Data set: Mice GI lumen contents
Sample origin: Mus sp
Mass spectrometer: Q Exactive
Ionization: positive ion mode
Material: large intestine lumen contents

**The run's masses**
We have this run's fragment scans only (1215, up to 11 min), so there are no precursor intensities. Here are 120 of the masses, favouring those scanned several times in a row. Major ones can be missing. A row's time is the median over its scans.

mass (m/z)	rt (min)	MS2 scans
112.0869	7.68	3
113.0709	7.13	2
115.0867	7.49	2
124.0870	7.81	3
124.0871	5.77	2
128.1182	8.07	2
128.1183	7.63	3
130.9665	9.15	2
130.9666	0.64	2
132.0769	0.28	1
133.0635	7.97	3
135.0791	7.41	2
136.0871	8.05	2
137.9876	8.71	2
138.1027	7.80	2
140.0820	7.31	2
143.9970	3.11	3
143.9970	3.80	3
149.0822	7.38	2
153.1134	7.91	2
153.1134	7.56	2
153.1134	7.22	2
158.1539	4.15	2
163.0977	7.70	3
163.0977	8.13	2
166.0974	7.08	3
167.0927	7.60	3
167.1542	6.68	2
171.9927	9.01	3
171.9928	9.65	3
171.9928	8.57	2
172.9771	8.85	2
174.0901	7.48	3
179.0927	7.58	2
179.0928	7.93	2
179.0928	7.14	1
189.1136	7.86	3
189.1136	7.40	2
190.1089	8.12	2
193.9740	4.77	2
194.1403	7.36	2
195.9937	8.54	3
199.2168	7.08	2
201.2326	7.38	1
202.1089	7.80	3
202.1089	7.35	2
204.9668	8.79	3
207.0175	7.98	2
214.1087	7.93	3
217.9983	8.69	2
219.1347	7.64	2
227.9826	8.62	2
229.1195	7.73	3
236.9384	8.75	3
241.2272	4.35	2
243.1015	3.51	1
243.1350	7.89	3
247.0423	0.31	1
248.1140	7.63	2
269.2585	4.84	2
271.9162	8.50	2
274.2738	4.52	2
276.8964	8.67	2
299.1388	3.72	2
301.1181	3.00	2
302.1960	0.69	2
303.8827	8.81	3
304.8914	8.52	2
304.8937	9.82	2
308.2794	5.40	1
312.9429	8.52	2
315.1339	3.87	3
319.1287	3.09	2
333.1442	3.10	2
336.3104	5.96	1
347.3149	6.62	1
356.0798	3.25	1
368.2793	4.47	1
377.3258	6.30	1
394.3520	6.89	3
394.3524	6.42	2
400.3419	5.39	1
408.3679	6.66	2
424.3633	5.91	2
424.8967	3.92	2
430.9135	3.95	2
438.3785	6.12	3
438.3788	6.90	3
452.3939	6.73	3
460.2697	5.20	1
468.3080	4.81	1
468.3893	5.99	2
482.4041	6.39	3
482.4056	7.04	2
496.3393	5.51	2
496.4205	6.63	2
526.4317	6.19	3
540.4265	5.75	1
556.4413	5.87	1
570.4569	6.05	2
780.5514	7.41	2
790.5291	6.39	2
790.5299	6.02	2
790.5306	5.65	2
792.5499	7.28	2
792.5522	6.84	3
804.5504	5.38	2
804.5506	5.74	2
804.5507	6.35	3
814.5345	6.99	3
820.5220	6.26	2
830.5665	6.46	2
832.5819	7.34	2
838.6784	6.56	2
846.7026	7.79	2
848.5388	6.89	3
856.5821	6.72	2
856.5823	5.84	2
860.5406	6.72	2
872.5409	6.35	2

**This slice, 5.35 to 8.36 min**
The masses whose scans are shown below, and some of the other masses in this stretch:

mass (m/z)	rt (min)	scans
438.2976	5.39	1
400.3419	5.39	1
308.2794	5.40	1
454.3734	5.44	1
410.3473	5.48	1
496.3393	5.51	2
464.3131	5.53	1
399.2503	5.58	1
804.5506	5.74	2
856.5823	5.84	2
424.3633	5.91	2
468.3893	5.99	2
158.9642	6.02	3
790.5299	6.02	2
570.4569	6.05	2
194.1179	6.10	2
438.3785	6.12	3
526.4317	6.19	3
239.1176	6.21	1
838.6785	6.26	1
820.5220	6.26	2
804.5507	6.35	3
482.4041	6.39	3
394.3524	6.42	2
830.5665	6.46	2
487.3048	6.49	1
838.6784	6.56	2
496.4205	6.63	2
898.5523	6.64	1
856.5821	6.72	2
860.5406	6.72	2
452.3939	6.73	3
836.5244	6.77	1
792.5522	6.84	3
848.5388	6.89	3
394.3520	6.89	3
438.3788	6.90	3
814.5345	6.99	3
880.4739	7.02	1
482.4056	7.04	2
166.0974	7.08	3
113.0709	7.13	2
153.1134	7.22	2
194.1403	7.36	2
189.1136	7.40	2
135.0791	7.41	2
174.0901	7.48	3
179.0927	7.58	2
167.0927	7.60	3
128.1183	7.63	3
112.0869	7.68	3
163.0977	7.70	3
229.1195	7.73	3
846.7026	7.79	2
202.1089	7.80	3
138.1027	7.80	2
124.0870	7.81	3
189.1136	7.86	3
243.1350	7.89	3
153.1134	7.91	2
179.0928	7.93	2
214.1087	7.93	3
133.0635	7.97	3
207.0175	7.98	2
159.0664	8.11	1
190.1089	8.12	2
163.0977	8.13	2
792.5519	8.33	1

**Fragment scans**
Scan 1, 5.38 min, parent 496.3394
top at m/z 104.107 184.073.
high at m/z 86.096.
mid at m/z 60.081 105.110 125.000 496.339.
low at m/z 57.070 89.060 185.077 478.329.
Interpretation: Fragments are those of a lysophosphatidylcholine. Mass fits LPC 16:0, C24H50NO7P, as [M+H]+.

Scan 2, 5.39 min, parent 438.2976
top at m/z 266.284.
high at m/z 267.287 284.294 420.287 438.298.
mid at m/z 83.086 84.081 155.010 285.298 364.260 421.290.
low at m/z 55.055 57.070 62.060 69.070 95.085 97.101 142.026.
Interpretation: Tentative: LPE O-16:1 (C21H44NO6P, [M+H]+).

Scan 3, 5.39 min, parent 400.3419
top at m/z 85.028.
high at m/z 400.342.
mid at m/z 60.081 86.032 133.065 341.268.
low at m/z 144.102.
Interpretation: Assigned ions: 133.065 C9H9O+, 85.028 C4H5O2+, 60.081 C3H10N+. Composition C23H46NO4+; not identified further.

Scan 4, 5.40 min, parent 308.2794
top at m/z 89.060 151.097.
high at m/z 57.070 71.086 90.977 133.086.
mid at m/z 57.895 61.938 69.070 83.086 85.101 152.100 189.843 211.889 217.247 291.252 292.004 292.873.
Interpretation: Likely formula C16H34O4 ([M+NH4]+, ion C16H38NO4+).
Ranked candidates for C16H34O4 [M+NH4]+: 2-[2-(2-decoxyethoxy)ethoxy]ethanol, CCCCCCCCCCOCCOCCOCCO (0.49) | 2-[2-[2-(8-methylnonoxy)ethoxy]ethoxy]ethanol, CC(C)CCCCCCCOCCOCCOCCO (0.14) | 2-[2-[2-(3-methylnonoxy)ethoxy]ethoxy]ethanol, CCCCCCC(C)CCOCCOCCOCCO (0.06) | 2-[2-[2-(7-methylnonoxy)ethoxy]ethoxy]ethanol, CCC(C)CCCCCCOCCOCCOCCO (0.04) | something else (0.27)

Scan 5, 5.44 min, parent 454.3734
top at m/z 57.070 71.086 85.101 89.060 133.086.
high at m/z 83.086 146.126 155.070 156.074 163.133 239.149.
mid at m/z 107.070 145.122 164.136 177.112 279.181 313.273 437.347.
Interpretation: Likely formula C23H48O7 ([M+NH4]+, ion C23H52NO7+).
Ranked candidates for C23H48O7 [M+NH4]+: CCCCCCCCCCOCC(C)OCCOCCOCCOCCOCCO (in silico) (0.17) | something else (0.83)

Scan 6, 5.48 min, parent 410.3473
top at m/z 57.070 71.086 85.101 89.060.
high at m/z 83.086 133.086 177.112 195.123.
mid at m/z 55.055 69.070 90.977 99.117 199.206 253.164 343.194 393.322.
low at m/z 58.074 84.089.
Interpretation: Assigned ions: 393.322 C21H45O6+, 195.123 C8H19O5+, 85.101 C6H13+, 83.086 C6H11+, 71.086 C5H11+, 57.070 C4H9+. Likely formula C21H44O6 ([M+NH4]+, ion C21H48NO6+).
Ranked candidates for C21H44O6 [M+NH4]+: CCCCCCCCCCOCC(C)OCCOCCOCCOCCO (in silico) (0.09) | CCCCCCCCCCOCCCOCCOCCOCCOCCO (in silico) (0.05) | something else (0.86)

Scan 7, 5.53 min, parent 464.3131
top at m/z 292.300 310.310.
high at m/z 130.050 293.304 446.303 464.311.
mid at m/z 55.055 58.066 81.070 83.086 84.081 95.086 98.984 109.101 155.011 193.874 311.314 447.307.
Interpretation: Likely formula C23H46NO6P ([M+H]+, ion C23H47NO6P+). Likely class: Glycerophospholipids.
Ranked candidates for C23H46NO6P [M+H]+: CCCCCC=CCC=CCCCCCCCCNCCOP(=O)(O)OCC(O)CO (in silico) (0.13) | something else (0.87)

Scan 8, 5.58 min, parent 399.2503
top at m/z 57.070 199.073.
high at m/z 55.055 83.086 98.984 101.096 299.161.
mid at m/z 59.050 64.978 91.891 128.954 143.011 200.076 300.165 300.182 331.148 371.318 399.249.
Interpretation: Fragments: 299.161 C12H28O6P+, 199.073 C6H16O5P+, 101.096 C6H13O+, 83.086 C6H11+, 57.070 C4H9+, 55.055 C4H7+. Composition C18H40O7P+; not identified further.

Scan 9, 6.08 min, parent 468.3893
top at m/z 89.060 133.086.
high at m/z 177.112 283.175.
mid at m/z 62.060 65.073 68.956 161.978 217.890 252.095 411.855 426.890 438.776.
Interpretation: Likely formula C24H50O7 ([M+NH4]+, ion C24H54NO7+). Likely class: Organooxygen compounds.
Ranked candidates for C24H50O7 [M+NH4]+: Hexaethylene glycol monododecyl ether, CCCCCCCCCCCCOCCOCCOCCOCCOCCOCCO (0.15) | CCCCCCCCCCC(C)OCCOCCOCCOCCOCCOCCO (in silico) (0.05) | CCCCCCCC(CCCC)OCCOCCOCCOCCOCCOCCO (0.04) | something else (0.76)

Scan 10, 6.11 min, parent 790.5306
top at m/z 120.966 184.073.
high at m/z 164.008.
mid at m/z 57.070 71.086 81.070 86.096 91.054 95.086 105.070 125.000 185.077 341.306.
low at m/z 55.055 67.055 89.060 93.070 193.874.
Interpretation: Small ions: 105.070 C8H9+, 95.086 C7H11+, 86.096 C5H12N+, 57.070 C4H9+.

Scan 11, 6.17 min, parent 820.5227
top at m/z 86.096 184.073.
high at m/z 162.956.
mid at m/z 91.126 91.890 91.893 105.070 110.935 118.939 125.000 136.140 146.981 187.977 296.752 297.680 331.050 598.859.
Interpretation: Tentative composition C42H81KNNaO8P+. This ion alone may not settle the call.

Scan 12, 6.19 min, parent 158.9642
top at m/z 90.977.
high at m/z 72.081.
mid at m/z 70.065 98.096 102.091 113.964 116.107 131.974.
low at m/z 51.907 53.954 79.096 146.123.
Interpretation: Reads as salt cluster ion. A better scan would help confirm this.

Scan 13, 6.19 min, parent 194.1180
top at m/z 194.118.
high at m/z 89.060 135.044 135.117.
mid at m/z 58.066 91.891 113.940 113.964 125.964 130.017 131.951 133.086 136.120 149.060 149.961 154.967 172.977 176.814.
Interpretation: Mass differences fit C2H7N to 149.060, C3H9N to 135.044. Fragments: 149.060 C9H9O2+, 135.117 C10H15+, 135.044 C8H7O2+, 58.066 C3H8N+. Tentative composition C11H16NO2+.

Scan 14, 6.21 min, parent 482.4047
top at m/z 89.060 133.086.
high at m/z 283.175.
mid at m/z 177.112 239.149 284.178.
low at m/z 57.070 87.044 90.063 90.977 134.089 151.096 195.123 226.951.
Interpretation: Fragments: 283.175 C12H27O7+, 239.149 C10H23O6+. Likely formula C25H52O7 ([M+NH4]+, ion C25H56NO7+).
Ranked candidates for C25H52O7 [M+NH4]+: CCCCCCCCCCCCCOCCOCCOCCOCCOCCOCCO (0.27) | CCCCCCCCCCCC(C)OCCOCCOCCOCCOCCOCCO (in silico) (0.08) | something else (0.65)

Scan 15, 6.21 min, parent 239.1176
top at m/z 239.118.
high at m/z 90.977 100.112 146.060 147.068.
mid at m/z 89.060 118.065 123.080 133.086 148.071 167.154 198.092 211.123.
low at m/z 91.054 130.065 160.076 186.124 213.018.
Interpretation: Mass differences fit CO to 211.123. Tentative composition C15H15N2O+. This spectrum alone may not be enough to confirm it.

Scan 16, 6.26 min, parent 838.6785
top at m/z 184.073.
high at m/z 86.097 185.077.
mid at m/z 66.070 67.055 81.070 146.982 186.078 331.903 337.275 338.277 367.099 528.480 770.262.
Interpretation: Small ions: 86.097 C5H12N+, 81.070 C6H9+, 67.055 C5H7+.

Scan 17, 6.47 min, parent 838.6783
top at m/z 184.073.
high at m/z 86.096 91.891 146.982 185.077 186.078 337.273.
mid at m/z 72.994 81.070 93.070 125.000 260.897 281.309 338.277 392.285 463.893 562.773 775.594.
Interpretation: Small ions: 93.070 C7H9+, 86.096 C5H12N+, 81.070 C6H9+.

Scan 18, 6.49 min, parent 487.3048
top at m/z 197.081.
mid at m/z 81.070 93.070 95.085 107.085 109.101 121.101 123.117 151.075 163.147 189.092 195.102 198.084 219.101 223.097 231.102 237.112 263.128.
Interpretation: Composition C29H43O6+; not identified further.

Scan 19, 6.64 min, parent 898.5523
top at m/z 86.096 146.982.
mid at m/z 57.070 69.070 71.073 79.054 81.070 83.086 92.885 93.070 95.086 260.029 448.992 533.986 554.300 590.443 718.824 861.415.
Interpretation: Small ions: 86.096 C5H12N+, 81.070 C6H9+, 79.054 C6H7+, 69.070 C5H9+, 57.070 C4H9+. Possible markers: 86.096 (leucine or isoleucine immonium).

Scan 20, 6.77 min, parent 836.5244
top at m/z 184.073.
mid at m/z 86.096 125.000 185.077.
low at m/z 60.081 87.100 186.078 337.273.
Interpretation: The ion is best explained as C49H75NO8P+.

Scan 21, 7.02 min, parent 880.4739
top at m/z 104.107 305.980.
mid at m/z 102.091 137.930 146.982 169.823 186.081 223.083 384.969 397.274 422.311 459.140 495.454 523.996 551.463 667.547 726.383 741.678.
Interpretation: Small ions: 104.107 C5H14NO+, 102.091 C5H12NO+. Possible markers: 104.107 (choline).

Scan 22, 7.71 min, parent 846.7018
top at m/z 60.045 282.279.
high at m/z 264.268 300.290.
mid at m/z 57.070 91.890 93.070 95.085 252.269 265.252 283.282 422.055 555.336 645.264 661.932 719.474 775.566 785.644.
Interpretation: Likely formula C48H95NO10 ([M+H]+, ion C48H96NO10+).

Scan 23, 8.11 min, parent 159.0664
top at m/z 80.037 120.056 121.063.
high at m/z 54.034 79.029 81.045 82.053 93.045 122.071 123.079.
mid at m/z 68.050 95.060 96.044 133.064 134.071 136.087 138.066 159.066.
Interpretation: Assigned product ions: 120.056 C6H6N3+, 79.029 C4H3N2+. The ion is best explained as C8H7N4+.

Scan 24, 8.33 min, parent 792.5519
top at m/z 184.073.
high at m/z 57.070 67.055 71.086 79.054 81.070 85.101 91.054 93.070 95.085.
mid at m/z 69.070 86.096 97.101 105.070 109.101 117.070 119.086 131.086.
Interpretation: Peaks explained: 184.073 C5H15NO4P+, 95.085 C7H11+, 57.070 C4H9+. Tentative composition C45H79NO8P+.

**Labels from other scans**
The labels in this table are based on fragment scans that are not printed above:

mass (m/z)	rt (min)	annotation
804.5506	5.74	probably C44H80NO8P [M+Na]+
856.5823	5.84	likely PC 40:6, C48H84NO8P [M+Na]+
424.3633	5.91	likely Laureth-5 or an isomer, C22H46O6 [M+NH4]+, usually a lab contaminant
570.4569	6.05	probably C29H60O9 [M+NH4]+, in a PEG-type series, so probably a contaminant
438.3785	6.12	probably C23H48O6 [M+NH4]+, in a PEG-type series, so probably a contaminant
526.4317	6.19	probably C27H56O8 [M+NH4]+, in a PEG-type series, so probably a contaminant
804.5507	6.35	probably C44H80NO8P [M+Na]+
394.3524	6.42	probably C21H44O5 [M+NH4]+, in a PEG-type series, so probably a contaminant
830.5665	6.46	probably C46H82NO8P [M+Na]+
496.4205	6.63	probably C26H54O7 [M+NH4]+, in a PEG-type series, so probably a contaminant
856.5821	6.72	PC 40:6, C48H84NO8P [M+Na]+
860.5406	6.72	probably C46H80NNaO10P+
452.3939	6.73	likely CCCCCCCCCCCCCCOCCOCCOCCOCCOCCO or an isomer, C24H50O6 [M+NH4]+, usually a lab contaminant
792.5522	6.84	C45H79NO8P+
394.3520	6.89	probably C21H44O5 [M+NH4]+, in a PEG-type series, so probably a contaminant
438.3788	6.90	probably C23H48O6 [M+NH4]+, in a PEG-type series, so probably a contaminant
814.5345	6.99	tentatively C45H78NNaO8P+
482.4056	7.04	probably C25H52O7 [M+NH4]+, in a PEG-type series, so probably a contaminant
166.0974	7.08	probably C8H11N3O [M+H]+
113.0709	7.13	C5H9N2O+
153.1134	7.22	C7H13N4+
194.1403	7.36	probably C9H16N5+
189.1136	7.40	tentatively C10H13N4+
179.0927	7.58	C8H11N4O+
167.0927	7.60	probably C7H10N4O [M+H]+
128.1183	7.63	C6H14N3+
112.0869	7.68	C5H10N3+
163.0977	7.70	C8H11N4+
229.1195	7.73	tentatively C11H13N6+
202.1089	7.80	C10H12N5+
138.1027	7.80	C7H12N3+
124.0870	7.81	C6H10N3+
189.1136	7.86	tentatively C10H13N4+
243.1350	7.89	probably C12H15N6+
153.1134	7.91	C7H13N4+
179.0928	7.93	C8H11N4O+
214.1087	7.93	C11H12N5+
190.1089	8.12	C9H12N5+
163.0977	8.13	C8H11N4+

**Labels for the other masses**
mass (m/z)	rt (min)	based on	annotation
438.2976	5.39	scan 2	tentatively LPE O-16:1 or an isomer, C21H44NO6P [M+H]+
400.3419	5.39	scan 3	C23H46NO4+
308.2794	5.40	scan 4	probably C16H34O4 [M+NH4]+
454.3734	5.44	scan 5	probably C23H48O7 [M+NH4]+
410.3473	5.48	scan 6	probably C21H44O6 [M+NH4]+
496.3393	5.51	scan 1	LPC 16:0, C24H50NO7P [M+H]+
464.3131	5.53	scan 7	probably C23H46NO6P [M+H]+
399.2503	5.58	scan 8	C18H40O7P+
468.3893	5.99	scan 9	probably C24H50O7 [M+NH4]+, in a PEG-type series, so probably a contaminant
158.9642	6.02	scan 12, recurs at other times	probably a salt cluster ion (perhaps background, or a peak's tail)
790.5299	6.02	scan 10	unassigned
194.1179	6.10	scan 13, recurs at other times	tentatively C11H16NO2+ (perhaps background, or a peak's tail)
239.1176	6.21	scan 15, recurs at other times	tentatively C15H15N2O+ (perhaps background, or a peak's tail)
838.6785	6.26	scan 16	unassigned
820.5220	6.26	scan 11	tentatively C42H81KNNaO8P+
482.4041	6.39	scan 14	probably C25H52O7 [M+NH4]+, in a PEG-type series, so probably a contaminant
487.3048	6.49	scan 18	C29H43O6+
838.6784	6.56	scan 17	unassigned
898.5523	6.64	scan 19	unassigned
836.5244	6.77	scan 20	C49H75NO8P+
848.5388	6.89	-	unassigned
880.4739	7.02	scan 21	unassigned
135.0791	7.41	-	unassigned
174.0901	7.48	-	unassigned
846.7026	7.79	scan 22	probably C48H95NO10 [M+H]+
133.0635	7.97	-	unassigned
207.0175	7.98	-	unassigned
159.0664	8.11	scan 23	C8H7N4+
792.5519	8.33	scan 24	tentatively C45H79NO8P+